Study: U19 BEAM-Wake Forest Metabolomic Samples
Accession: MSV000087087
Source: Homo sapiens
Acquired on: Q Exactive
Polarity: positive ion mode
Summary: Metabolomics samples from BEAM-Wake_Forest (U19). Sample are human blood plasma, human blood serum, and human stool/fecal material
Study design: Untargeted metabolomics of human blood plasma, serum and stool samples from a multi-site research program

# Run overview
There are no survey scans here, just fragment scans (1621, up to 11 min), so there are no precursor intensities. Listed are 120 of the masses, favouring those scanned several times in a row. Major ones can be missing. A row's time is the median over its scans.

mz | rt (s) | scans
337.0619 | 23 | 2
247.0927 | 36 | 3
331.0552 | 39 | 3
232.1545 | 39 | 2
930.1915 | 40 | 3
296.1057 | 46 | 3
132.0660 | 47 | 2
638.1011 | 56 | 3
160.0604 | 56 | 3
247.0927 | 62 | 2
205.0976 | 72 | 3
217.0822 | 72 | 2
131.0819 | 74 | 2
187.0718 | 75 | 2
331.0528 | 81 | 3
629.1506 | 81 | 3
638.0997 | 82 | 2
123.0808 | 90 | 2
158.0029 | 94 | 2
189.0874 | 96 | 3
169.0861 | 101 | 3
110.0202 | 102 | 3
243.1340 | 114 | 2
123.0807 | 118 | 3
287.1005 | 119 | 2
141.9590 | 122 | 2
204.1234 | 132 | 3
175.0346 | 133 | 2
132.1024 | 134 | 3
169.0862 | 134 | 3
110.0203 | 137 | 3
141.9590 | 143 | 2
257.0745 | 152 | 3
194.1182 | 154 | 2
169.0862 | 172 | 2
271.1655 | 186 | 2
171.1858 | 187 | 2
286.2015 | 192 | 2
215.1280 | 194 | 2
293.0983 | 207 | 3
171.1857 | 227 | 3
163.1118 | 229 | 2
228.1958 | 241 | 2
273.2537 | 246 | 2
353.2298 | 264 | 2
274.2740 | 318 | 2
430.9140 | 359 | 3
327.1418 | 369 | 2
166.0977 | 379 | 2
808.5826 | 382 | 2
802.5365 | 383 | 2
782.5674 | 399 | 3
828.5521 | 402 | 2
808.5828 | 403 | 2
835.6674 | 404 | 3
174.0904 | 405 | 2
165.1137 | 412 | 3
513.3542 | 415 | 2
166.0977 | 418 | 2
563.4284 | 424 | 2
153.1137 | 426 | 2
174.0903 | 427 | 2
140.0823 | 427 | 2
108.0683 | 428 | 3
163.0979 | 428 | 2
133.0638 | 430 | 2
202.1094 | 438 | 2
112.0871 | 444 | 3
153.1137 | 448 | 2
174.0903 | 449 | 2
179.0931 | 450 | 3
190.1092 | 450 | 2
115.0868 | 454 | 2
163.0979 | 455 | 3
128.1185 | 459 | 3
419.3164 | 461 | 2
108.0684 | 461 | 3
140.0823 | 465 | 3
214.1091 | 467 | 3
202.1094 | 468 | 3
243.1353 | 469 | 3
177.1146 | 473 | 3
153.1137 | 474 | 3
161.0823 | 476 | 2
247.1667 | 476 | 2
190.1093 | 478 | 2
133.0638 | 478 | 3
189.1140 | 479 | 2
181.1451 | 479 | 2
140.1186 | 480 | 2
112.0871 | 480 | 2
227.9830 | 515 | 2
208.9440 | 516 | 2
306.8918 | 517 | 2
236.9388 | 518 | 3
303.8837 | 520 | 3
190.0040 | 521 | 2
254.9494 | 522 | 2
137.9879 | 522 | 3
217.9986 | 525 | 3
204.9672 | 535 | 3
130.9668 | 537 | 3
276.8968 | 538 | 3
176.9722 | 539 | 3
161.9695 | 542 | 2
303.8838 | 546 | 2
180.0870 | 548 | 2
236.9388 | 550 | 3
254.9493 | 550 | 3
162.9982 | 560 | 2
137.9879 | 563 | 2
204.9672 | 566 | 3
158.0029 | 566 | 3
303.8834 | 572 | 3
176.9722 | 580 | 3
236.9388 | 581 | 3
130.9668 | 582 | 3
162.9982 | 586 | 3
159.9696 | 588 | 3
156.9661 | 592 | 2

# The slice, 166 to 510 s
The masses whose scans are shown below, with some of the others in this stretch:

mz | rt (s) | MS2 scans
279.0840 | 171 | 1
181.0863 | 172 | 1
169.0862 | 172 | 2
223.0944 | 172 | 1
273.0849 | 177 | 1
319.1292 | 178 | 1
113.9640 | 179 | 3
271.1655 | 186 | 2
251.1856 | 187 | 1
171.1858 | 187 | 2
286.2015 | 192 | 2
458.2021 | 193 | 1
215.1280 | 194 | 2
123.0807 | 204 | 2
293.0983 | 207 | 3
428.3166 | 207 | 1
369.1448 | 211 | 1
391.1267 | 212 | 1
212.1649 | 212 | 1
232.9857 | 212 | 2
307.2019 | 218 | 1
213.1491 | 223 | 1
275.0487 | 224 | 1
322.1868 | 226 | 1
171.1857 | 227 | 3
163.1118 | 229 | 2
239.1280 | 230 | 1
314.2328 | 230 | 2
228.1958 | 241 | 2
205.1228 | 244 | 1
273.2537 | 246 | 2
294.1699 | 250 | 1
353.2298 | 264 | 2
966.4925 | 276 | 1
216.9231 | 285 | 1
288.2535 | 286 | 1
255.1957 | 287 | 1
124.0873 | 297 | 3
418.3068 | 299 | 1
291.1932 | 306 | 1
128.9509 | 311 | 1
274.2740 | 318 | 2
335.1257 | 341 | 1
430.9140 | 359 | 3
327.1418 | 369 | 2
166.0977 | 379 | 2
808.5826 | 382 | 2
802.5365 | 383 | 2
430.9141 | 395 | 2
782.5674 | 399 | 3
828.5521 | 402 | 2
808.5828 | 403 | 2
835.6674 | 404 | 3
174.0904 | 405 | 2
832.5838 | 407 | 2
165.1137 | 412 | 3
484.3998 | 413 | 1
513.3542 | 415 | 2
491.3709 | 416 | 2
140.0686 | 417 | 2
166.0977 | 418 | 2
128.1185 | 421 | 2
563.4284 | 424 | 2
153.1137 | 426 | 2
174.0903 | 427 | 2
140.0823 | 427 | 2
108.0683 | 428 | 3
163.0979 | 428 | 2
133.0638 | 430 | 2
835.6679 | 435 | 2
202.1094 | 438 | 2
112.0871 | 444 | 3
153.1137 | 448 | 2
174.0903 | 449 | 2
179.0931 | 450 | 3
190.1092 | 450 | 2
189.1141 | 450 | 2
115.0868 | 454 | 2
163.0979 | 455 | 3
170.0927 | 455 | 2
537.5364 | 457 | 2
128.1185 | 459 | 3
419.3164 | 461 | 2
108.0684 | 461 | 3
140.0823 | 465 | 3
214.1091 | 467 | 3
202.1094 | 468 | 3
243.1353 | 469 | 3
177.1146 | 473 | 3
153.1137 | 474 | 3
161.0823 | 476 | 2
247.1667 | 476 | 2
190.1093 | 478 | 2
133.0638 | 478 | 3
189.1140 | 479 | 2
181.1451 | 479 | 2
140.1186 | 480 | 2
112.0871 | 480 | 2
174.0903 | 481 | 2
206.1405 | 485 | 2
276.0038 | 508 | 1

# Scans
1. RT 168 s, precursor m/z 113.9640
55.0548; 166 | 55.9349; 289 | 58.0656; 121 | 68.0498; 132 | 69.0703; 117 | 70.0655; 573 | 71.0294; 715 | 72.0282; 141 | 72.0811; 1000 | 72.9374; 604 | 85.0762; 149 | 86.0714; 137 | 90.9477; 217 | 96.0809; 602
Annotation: Reads as iron adduct ion (FeC2H4NO+). A better scan would help confirm this. Confidence 0.95.

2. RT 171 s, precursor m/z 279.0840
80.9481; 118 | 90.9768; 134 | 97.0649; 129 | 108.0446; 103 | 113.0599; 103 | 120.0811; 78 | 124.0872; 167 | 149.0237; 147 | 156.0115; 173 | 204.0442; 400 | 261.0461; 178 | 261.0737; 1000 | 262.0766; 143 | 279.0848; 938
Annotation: Ion formula probably C12H16NaO6+.

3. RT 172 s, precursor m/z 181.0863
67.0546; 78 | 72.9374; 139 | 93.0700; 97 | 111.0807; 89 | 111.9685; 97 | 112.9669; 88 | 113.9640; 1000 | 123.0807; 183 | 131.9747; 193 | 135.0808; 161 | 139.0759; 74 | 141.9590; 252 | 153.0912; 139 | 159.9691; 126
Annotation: Ion formula probably C10H13O3+. Much of the strong signal is not assigned to this ion.

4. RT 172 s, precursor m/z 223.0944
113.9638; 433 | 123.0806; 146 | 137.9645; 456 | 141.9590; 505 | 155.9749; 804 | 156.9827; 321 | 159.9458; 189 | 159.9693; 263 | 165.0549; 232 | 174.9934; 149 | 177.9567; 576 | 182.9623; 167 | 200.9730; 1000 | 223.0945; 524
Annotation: The ion is C10H16NaO4+. This ion alone may not settle the call. Much of the strong signal is not assigned to this ion.

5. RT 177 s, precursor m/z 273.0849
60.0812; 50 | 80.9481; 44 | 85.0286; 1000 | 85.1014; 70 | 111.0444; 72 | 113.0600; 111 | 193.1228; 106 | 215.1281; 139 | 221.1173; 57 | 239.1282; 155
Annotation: Likely formula C12H14N2O4 ([M+Na]+, ion C12H14N2NaO4+). Confidence 0.92. Likely class: Carboxylic acids and derivatives. This ion alone may not settle the call.
Peaks:
  113.0600 C6H9O2+ loss of C6H5N2NaO2
  111.0444 C6H7O2+ loss of C6H7N2NaO2
  85.0286 C4H5O2+ loss of C8H9N2NaO2
  60.0812 C3H10N+

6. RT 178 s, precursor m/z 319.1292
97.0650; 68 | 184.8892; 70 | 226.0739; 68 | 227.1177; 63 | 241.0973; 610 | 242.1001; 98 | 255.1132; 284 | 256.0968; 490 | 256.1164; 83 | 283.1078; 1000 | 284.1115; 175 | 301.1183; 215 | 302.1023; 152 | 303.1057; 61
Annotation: Likely formula C16H18N2O5 ([M+H]+, ion C16H19N2O5+). Confidence 0.96.
Candidates for C16H18N2O5 [M+H]+, with the chance of each:
  C=CC1=C(C)C(=O)NC1(O)C=C1NC(=O)C(CCC(=O)O)=C1C: 0.19
  C=CC1=C(C)C(=O)NC1=CC1(O)NC(=O)C(CCC(=O)O)=C1C: 0.08
  C=CC1=C(C)C(O)(C=C2NC(=O)C(CCC(=O)O)=C2C)NC1=O: 0.06
  something else: 0.67
Peaks:
  302.1023 C16H16NO5+ loss of NH3
  301.1183 C16H17N2O4+ loss of H2O
  283.1078 C16H15N2O3+ loss of 2 H2O
  256.0968 C15H14NO3+ loss of CH5NO2
  255.1132 C15H15N2O2+ loss of CH2O2 + H2O
  241.0973 C14H13N2O2+ loss of C2H6O3
  227.1177 C14H15N2O+ loss of C2H4O4
  97.0650 C6H9O+

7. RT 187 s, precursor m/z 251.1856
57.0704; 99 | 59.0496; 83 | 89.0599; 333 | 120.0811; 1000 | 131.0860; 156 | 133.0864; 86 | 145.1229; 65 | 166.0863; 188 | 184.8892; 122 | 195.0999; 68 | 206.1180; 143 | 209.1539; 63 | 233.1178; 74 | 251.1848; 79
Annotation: Fragments with one fitting formula: 145.1229 C8H17O2+, 133.0864 C6H13O3+, 120.0811 C8H10N+, 89.0599 C4H9O2+, 59.0496 C3H7O+, 57.0704 C4H9+.

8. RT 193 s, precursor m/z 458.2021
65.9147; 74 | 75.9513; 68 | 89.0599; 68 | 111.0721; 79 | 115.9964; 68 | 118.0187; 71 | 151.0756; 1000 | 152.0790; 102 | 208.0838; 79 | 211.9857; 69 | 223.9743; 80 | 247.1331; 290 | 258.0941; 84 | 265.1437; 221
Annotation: Likely formula C21H28O10 ([M+NH4]+, ion C21H32NO10+). Confidence 0.93. Likely class: Organooxygen compounds. A better scan would help confirm this.
Candidates for C21H28O10 [M+NH4]+, with the chance of each:
  gamma-CEHC glucuronide, Cc1c(OC2OC(C(=O)O)C(O)C(O)C2O)cc2c(c1C)OC(C)(CCC(=O)O)CC2: 0.40
  something else: 0.60
Peaks:
  265.1437 C15H21O4+ loss of C6H11NO6
  247.1331 C15H19O3+
  151.0756 C9H11O2+
  89.0599 C4H9O2+

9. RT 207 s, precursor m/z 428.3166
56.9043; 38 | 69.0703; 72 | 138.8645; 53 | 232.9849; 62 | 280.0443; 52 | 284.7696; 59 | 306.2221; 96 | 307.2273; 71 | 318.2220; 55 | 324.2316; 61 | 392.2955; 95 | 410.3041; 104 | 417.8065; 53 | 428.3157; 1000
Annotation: Ion formula probably C27H42NO3+.

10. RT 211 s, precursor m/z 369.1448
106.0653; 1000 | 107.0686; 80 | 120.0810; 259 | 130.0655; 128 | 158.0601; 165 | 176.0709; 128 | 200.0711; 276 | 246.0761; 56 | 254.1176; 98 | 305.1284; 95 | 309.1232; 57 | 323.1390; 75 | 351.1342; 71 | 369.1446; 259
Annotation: Likely formula C20H20N2O5 ([M+H]+, ion C20H21N2O5+). Confidence 0.99. Likely class: Carboxylic acids and derivatives.
Candidates for C20H20N2O5 [M+H]+, with the chance of each:
  O=C(O)CC(N=Cc1ccccc1)C(=O)NC(Cc1ccccc1)C(=O)O (in silico): 0.13
  O=C(O)CC1NC(c2ccccc2)N(C(Cc2ccccc2)C(=O)O)C1=O (in silico): 0.05
  something else: 0.82
Peaks:
  369.1446 C20H21N2O5+ precursor
  351.1342 C20H19N2O4+ loss of H2O
  323.1390 C19H19N2O3+ loss of CH2O2
  309.1232 C18H17N2O3+ loss of C2H4O2
  305.1284 C19H17N2O2+ loss of CH2O2 + H2O
  254.1176 C16H16NO2+ loss of C4H5NO3
  246.0761 C13H12NO4+ loss of C7H9NO
  200.0711 C12H10NO2+ loss of C8H11NO3
  176.0709 C10H10NO2+ loss of C10H11NO3
  158.0601 C10H8NO+
  130.0655 C9H8N+
  120.0810 C8H10N+
  106.0653 C7H8N+

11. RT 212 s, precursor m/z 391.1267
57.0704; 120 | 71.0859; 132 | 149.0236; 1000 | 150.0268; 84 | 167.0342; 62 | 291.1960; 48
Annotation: Comes out with scan 10, and the two masses fit one molecule, C20H20N2O5, as [M+H]+ there and [M+Na]+ here. That would make the ion C20H20N2NaO5+.
Peaks:
  167.0342 C8H7O4+
  149.0236 C8H5O3+
  71.0859 C5H11+
  57.0704 C4H9+

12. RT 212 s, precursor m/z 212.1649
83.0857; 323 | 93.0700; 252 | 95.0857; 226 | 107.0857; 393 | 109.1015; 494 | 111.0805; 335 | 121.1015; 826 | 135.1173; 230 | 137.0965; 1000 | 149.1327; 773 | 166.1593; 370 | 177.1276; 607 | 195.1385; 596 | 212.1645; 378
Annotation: The ion is C12H22NO2+. Confidence 1.00.
Peaks:
  212.1645 C12H22NO2+ precursor
  195.1385 C12H19O2+ loss of NH3
  177.1276 C12H17O+ loss of H2O + NH3
  166.1593 C11H20N+ loss of CH2O2
  149.1327 C11H17+ loss of CH5NO2
  137.0965 C9H13O+ loss of C3H9NO
  135.1173 C10H15+ loss of C2H7NO2
  121.1015 C9H13+ loss of C3H9NO2
  111.0805 C7H11O+ loss of C5H11NO
  109.1015 C8H13+ loss of C4H9NO2
  107.0857 C8H11+ loss of C4H11NO2
  95.0857 C7H11+ loss of C5H11NO2
  93.0700 C7H9+ loss of C5H13NO2
  83.0857 C6H11+ loss of C6H11NO2

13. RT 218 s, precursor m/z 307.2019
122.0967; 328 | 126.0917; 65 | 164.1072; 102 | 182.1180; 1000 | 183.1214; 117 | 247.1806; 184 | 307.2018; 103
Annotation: Ion formula probably C17H27N2O3+. Confidence 0.51.
Peaks:
  307.2018 C17H27N2O3+ precursor
  247.1806 C15H23N2O+ loss of C2H4O2
  182.1180 C10H16NO2+ loss of C7H11NO
  164.1072 C10H14NO+ loss of C7H13NO2
  126.0917 C7H12NO+ loss of C10H15NO2
  122.0967 C8H12N+ loss of C9H15NO3

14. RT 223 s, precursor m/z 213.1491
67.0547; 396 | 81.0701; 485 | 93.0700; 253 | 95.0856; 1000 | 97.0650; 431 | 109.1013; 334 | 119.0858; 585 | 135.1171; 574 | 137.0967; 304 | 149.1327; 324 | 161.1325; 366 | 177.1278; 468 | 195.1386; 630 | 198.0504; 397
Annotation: The ion is C12H21O3+. Confidence 0.99.
Peaks:
  195.1386 C12H19O2+ loss of H2O
  177.1278 C12H17O+ loss of 2 H2O
  149.1327 C11H17+ loss of CH2O2 + H2O
  137.0967 C9H13O+ loss of C3H8O2
  135.1171 C10H15+ loss of C2H6O3
  119.0858 C9H11+
  109.1013 C8H13+ loss of C4H8O3
  97.0650 C6H9O+ loss of C6H12O2
  95.0856 C7H11+ loss of C5H10O3
  93.0700 C7H9+ loss of C5H12O3
  81.0701 C6H9+ loss of C6H12O3
  67.0547 C5H7+ loss of C7H14O3

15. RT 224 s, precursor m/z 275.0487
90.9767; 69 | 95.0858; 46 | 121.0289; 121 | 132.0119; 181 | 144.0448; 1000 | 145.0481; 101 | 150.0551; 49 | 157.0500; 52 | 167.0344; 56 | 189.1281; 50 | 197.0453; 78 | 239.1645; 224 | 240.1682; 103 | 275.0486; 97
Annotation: [M+H]+ of C13H10N2O3S; best candidate, uncertain: Indolokine A4, O=C(C1=NC(C(=O)O)CS1)c1c[nH]c2ccccc12. Confidence 0.67.
Candidates for C13H10N2O3S [M+H]+, with the chance of each:
  Indolokine A4, O=C(C1=NC(C(=O)O)CS1)c1c[nH]c2ccccc12: 0.67
  something else: 0.33
Peaks:
  275.0486 C13H11N2O3S+ precursor
  150.0551 C8H8NO2+ loss of C5H3NOS
  144.0448 C9H6NO+ loss of C4H5NO2S
  132.0119 C4H6NO2S+ loss of C9H5NO
  121.0289 C7H5O2+ loss of C6H6N2OS

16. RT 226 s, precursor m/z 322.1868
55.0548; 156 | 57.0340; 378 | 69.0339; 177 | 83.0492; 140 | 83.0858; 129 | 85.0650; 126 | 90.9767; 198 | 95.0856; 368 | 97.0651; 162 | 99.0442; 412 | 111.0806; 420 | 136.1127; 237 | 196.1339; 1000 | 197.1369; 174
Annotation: Ion formula probably C14H28NO7+. This spectrum alone may not be enough to confirm it. Confidence 0.62.
Peaks:
  196.1339 C11H18NO2+
  111.0806 C7H11O+
  99.0442 C5H7O2+
  97.0651 C6H9O+
  95.0856 C7H11+
  85.0650 C5H9O+
  83.0858 C6H11+
  83.0492 C5H7O+
  69.0339 C4H5O+
  57.0340 C3H5O+
  55.0548 C4H7+

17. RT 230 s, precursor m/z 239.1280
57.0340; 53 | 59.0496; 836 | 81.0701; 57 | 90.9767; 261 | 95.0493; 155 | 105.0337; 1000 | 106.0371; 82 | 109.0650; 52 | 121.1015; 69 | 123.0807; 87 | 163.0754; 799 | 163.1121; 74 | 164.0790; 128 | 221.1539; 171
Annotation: Likely formula C13H18O4 ([M+H]+, ion C13H19O4+). Confidence 0.95. Likely class: Benzene and substituted derivatives.
Candidates for C13H18O4 [M+H]+, with the chance of each:
  1-(2-hydroxypropoxy)propan-2-yl benzoate, CC(O)COCC(C)OC(=O)c1ccccc1: 0.10
  something else: 0.90
Peaks:
  163.1121 C11H15O+ loss of C2H4O3
  163.0754 C10H11O2+ loss of C3H8O2
  123.0807 C8H11O+ loss of C5H8O3
  121.1015 C9H13+ loss of C4H6O4
  109.0650 C7H9O+ loss of C6H10O3
  105.0337 C7H5O+ loss of C6H14O3
  95.0493 C6H7O+ loss of C7H12O3
  81.0701 C6H9+ loss of C7H10O4
  59.0496 C3H7O+ loss of C10H12O3
  57.0340 C3H5O+ loss of C10H14O3

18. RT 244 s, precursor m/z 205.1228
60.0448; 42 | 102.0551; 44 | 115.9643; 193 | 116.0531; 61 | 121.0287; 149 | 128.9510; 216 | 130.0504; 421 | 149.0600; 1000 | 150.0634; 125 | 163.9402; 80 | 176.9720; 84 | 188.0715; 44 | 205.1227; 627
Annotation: Ion formula probably C13H17O2+. A better scan would help confirm this. Confidence 0.73.
Peaks:
  205.1227 C13H17O2+ precursor
  149.0600 C9H9O2+ loss of C4H8
  121.0287 C7H5O2+ loss of C6H12

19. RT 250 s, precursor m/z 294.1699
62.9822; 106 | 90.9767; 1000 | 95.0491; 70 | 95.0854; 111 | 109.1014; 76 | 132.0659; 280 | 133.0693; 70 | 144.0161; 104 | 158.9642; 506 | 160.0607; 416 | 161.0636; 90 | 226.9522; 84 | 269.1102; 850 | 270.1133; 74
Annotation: Fragments with one fitting formula: 160.0607 C6H10NO4+, 132.0659 C5H10NO3+, 109.1014 C8H13+, 95.0854 C7H11+, 95.0491 C6H7O+.

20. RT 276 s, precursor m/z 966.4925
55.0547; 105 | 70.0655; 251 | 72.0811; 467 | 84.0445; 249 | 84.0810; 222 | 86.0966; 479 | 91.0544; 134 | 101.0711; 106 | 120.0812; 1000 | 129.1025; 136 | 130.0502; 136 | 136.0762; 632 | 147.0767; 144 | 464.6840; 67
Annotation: Fragments with one fitting formula: 147.0767 C5H11N2O3+, 136.0762 C8H10NO+, 130.0502 C5H8NO3+, 129.1025 C6H13N2O+, 120.0812 C8H10N+, 101.0711 C4H9N2O+, 91.0544 C7H7+, 86.0966 C5H12N+, 84.0810 C5H10N+, 84.0445 C4H6NO+, 72.0811 C4H10N+, 70.0655 C4H8N+, 55.0547 C4H7+.

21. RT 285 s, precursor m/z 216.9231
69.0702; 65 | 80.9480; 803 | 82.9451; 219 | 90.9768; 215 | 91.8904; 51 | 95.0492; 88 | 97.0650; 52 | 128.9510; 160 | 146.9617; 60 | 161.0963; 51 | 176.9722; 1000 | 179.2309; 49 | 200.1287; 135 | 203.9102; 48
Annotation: Reads as inorganic or metal-containing ion. Confidence 0.80.

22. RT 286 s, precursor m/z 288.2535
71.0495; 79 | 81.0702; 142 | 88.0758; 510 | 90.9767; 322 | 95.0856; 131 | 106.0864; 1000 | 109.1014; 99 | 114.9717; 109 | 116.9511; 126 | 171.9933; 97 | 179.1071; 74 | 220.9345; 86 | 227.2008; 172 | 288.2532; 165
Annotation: Tentatively Lauryl diethanolamide, CCCCCCCCCCCC(=O)N(CCO)CCO or a related isomer (C16H33NO3, [M+H]+). Confidence 0.58. Likely class: Fatty Acyls.
Peaks:
  288.2532 C16H34NO3+ precursor
  227.2008 C14H27O2+ loss of C2H7NO
  109.1014 C8H13+
  106.0864 C4H12NO2+ loss of C12H22O
  95.0856 C7H11+
  88.0758 C4H10NO+
  81.0702 C6H9+
  71.0495 C4H7O+

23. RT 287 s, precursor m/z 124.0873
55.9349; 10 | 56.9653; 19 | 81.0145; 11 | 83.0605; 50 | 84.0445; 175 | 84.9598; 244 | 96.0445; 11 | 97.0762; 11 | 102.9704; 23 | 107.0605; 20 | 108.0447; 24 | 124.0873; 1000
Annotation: Ion formula probably C6H10N3+. This spectrum alone may not be enough to confirm it.

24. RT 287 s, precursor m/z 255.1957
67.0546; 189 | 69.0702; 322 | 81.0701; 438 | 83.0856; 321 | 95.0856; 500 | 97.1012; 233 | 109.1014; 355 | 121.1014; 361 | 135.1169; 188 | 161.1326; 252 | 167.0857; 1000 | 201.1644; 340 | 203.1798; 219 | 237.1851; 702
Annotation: The ion is C15H27O3+. Confidence 1.00.
Peaks:
  237.1851 C15H25O2+ loss of H2O
  201.1644 C15H21+ loss of 3 H2O
  161.1326 C12H17+
  135.1169 C10H15+ loss of C5H12O3
  121.1014 C9H13+ loss of C6H14O3
  109.1014 C8H13+ loss of C7H14O3
  97.1012 C7H13+ loss of C8H14O3
  95.0856 C7H11+ loss of C8H16O3
  83.0856 C6H11+ loss of C9H16O3
  81.0701 C6H9+ loss of C9H18O3
  69.0702 C5H9+ loss of C10H18O3
  67.0546 C5H7+ loss of C10H20O3

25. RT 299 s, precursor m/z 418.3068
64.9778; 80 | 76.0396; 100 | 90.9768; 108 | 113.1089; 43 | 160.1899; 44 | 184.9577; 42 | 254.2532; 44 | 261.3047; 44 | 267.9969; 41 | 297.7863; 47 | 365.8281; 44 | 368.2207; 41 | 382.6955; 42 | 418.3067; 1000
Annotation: The ion is C24H40N3O3+. A better scan would help confirm this.

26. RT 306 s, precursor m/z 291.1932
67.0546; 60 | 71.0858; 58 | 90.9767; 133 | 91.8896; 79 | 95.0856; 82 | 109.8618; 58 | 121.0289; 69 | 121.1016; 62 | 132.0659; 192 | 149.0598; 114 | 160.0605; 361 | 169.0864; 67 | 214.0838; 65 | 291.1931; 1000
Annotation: The ion is C16H28NaO3+. This ion alone may not settle the call.

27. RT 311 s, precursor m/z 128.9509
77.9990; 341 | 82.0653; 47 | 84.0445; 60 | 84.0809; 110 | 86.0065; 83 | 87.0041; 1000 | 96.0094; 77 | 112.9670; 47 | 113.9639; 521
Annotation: Not annotated.

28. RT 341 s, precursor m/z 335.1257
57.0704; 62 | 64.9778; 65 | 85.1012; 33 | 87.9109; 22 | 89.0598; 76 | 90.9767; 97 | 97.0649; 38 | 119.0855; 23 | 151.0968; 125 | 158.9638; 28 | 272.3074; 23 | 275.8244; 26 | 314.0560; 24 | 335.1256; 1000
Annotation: The ion is C19H20NaO4+. This ion alone may not settle the call.

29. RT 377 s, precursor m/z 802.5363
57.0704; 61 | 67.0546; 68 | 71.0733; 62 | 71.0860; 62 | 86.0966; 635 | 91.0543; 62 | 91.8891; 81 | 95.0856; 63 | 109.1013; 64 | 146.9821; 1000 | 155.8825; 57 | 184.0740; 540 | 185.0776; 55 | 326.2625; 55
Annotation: Likely formula C44H78NO8P ([M+Na]+, ion C44H78NNaO8P+). Confidence 0.84. Likely class: Glycerophospholipids.
Peaks:
  146.9821 C2H5NaO4P+
  109.1013 C8H13+
  95.0856 C7H11+
  91.0543 C7H7+
  86.0966 C5H12N+
  71.0860 C5H11+
  67.0546 C5H7+
  57.0704 C4H9+

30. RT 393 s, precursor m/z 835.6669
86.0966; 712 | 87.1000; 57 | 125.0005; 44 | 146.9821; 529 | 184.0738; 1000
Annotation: Ion formula probably C47H93N2NaO6P+. Confidence 0.60.
Peaks:
  146.9821 C2H5NaO4P+
  86.0966 C5H12N+

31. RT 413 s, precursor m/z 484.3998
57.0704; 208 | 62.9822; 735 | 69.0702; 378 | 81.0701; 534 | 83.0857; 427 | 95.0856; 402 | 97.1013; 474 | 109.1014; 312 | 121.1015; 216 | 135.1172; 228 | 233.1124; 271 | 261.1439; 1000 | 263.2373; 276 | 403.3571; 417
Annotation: Fragments with one fitting formula: 135.1172 C10H15+, 121.1015 C9H13+, 109.1014 C8H13+, 97.1013 C7H13+, 95.0856 C7H11+, 83.0857 C6H11+, 81.0701 C6H9+, 69.0702 C5H9+, 57.0704 C4H9+.

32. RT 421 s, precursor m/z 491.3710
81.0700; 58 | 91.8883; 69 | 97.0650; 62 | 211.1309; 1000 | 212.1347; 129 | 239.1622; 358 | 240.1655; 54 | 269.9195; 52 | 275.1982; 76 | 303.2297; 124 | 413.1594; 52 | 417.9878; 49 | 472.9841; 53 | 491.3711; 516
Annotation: Likely formula C28H52O5 ([M+Na]+, ion C28H52NaO5+). This ion alone may not settle the call. Confidence 0.72.
Peaks:
  491.3711 C28H52NaO5+ precursor
  303.2297 C18H32NaO2+ loss of C10H20O3
  275.1982 C16H28NaO2+
  239.1622 C12H24NaO3+
  211.1309 C10H20NaO3+
  97.0650 C6H9O+
  81.0700 C6H9+

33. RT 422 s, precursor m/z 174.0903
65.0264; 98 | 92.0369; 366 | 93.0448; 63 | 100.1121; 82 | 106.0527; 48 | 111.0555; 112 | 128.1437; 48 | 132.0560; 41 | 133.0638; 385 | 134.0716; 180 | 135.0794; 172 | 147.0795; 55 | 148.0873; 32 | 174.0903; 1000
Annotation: Losses from the precursor: HCN to 147.0795. Fragments with one fitting formula: 134.0716 C7H8N3+, 132.0560 C7H6N3+, 100.1121 C6H14N+.

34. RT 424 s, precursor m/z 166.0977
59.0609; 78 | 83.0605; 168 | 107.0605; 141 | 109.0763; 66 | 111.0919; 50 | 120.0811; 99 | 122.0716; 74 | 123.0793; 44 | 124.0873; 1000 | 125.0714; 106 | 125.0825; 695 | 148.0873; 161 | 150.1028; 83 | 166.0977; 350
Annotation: Likely formula C8H11N3O ([M+H]+, ion C8H12N3O+). Confidence 0.88.
Candidates for C8H11N3O [M+H]+, with the chance of each:
  N-(2,5-dimethylpyrimidin-4-yl)acetamide, CC(=O)Nc1nc(C)ncc1C (in silico): 0.09
  CC(=O)Nc1cnc(C)nc1C (in silico): 0.04
  CC(=O)Nc1nc(C)cnc1C (in silico): 0.04
  something else: 0.83
Peaks:
  166.0977 C8H12N3O+ precursor
  148.0873 C8H10N3+ loss of H2O
  125.0714 C6H9N2O+ loss of C2H3N
  124.0873 C6H10N3+ loss of C2H2O
  122.0716 C6H8N3+ loss of C2H4O
  111.0919 C6H11N2+ loss of C2HNO
  109.0763 C6H9N2+ loss of C2H3NO
  107.0605 C6H7N2+ loss of C2H5NO
  83.0605 C4H7N2+ loss of C4H5NO
  59.0609 C2H7N2+ loss of C6H5NO

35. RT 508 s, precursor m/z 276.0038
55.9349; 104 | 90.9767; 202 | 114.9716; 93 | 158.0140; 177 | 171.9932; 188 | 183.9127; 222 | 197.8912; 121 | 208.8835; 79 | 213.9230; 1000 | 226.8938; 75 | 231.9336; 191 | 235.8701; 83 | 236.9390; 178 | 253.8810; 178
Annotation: Reads as inorganic or metal-containing ion. Confidence 0.80.

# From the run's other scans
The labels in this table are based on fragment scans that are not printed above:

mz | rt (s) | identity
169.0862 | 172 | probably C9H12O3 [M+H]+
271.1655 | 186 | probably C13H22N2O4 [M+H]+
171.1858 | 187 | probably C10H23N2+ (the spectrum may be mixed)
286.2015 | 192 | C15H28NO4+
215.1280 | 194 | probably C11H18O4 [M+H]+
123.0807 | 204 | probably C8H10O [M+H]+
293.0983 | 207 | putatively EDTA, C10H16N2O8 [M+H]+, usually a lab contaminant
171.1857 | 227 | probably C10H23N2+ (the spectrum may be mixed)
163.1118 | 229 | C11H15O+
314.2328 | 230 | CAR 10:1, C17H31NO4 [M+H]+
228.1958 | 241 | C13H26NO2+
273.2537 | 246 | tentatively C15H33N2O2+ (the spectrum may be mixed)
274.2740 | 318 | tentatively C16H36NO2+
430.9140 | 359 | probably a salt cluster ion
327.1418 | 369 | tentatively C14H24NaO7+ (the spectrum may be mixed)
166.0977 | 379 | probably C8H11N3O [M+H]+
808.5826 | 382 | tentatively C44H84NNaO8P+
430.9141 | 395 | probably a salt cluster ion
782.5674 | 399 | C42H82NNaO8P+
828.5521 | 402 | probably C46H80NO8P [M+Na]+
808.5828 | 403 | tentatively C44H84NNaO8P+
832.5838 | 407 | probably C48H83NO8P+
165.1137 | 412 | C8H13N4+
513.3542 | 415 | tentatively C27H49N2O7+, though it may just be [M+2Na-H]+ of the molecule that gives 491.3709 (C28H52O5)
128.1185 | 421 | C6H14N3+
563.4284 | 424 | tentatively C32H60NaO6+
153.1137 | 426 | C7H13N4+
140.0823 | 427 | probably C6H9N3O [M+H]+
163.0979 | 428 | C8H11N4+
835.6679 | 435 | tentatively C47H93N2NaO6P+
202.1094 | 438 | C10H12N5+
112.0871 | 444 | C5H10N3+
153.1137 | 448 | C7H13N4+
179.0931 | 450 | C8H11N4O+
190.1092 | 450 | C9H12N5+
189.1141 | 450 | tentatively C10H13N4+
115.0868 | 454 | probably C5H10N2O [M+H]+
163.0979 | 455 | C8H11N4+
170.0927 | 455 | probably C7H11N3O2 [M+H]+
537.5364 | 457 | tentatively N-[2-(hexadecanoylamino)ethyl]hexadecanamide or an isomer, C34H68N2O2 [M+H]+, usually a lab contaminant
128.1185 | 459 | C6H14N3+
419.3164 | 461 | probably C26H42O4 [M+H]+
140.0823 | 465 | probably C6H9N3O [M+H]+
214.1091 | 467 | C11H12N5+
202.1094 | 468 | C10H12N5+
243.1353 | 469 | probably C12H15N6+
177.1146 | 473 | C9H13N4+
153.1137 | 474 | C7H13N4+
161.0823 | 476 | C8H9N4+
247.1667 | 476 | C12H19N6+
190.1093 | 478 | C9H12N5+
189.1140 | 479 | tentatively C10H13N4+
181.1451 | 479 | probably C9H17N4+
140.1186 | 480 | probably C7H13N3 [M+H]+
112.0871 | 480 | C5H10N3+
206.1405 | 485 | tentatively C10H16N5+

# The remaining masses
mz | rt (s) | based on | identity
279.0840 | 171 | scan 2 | tentatively C12H16NaO6+
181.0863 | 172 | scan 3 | tentatively C10H13O3+ (the spectrum may be mixed)
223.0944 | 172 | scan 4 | probably C10H16NaO4+ (the spectrum may be mixed)
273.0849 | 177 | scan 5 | probably C12H14N2O4 [M+Na]+
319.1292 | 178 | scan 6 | probably C16H18N2O5 [M+H]+
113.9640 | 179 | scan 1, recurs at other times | probably an iron adduct ion (perhaps background, or a peak's tail)
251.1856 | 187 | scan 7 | unknown
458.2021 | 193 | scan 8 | probably C21H28O10 [M+NH4]+
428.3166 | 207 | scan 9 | tentatively C27H42NO3+
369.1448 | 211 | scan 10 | probably C20H20N2O5 [M+H]+
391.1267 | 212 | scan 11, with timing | probably [M+Na]+ of the molecule that gives 369.1448 (C20H20N2O5)
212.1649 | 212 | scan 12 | C12H22NO2+
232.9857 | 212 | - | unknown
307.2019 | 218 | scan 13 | tentatively C17H27N2O3+
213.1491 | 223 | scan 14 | C12H21O3+
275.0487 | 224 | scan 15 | tentatively Indolokine A4, C13H10N2O3S [M+H]+
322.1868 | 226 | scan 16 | tentatively C14H28NO7+
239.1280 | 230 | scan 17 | probably C13H18O4 [M+H]+
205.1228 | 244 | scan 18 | tentatively C13H17O2+
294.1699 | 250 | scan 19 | unknown
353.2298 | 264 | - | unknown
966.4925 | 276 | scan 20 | unknown
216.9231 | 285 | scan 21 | probably an inorganic or metal-containing ion
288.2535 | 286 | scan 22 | tentatively Lauryl diethanolamide or an isomer, C16H33NO3 [M+H]+, usually a lab contaminant
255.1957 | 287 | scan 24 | C15H27O3+
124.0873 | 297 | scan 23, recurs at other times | tentatively C6H10N3+ (perhaps background, or a peak's tail)
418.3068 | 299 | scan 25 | probably C24H40N3O3+
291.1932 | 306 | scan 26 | probably C16H28NaO3+
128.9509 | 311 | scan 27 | unknown
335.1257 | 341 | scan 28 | probably C19H20NaO4+
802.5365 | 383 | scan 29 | probably C44H78NO8P [M+Na]+
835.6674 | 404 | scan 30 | tentatively C47H93N2NaO6P+
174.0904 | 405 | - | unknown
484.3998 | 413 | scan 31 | unknown
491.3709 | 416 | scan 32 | probably C28H52O5 [M+Na]+
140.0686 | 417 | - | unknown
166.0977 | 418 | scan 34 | probably C8H11N3O [M+H]+
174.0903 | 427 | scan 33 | unknown
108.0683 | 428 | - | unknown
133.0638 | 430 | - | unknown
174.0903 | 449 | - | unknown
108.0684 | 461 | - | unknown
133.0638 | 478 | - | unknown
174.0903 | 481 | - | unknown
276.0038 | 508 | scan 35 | probably an inorganic or metal-containing ion

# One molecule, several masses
- At 211 s, 2 masses probably come from one molecule, C20H20N2O5: 369.1448 [M+H]+ and 391.1267 [M+Na]+.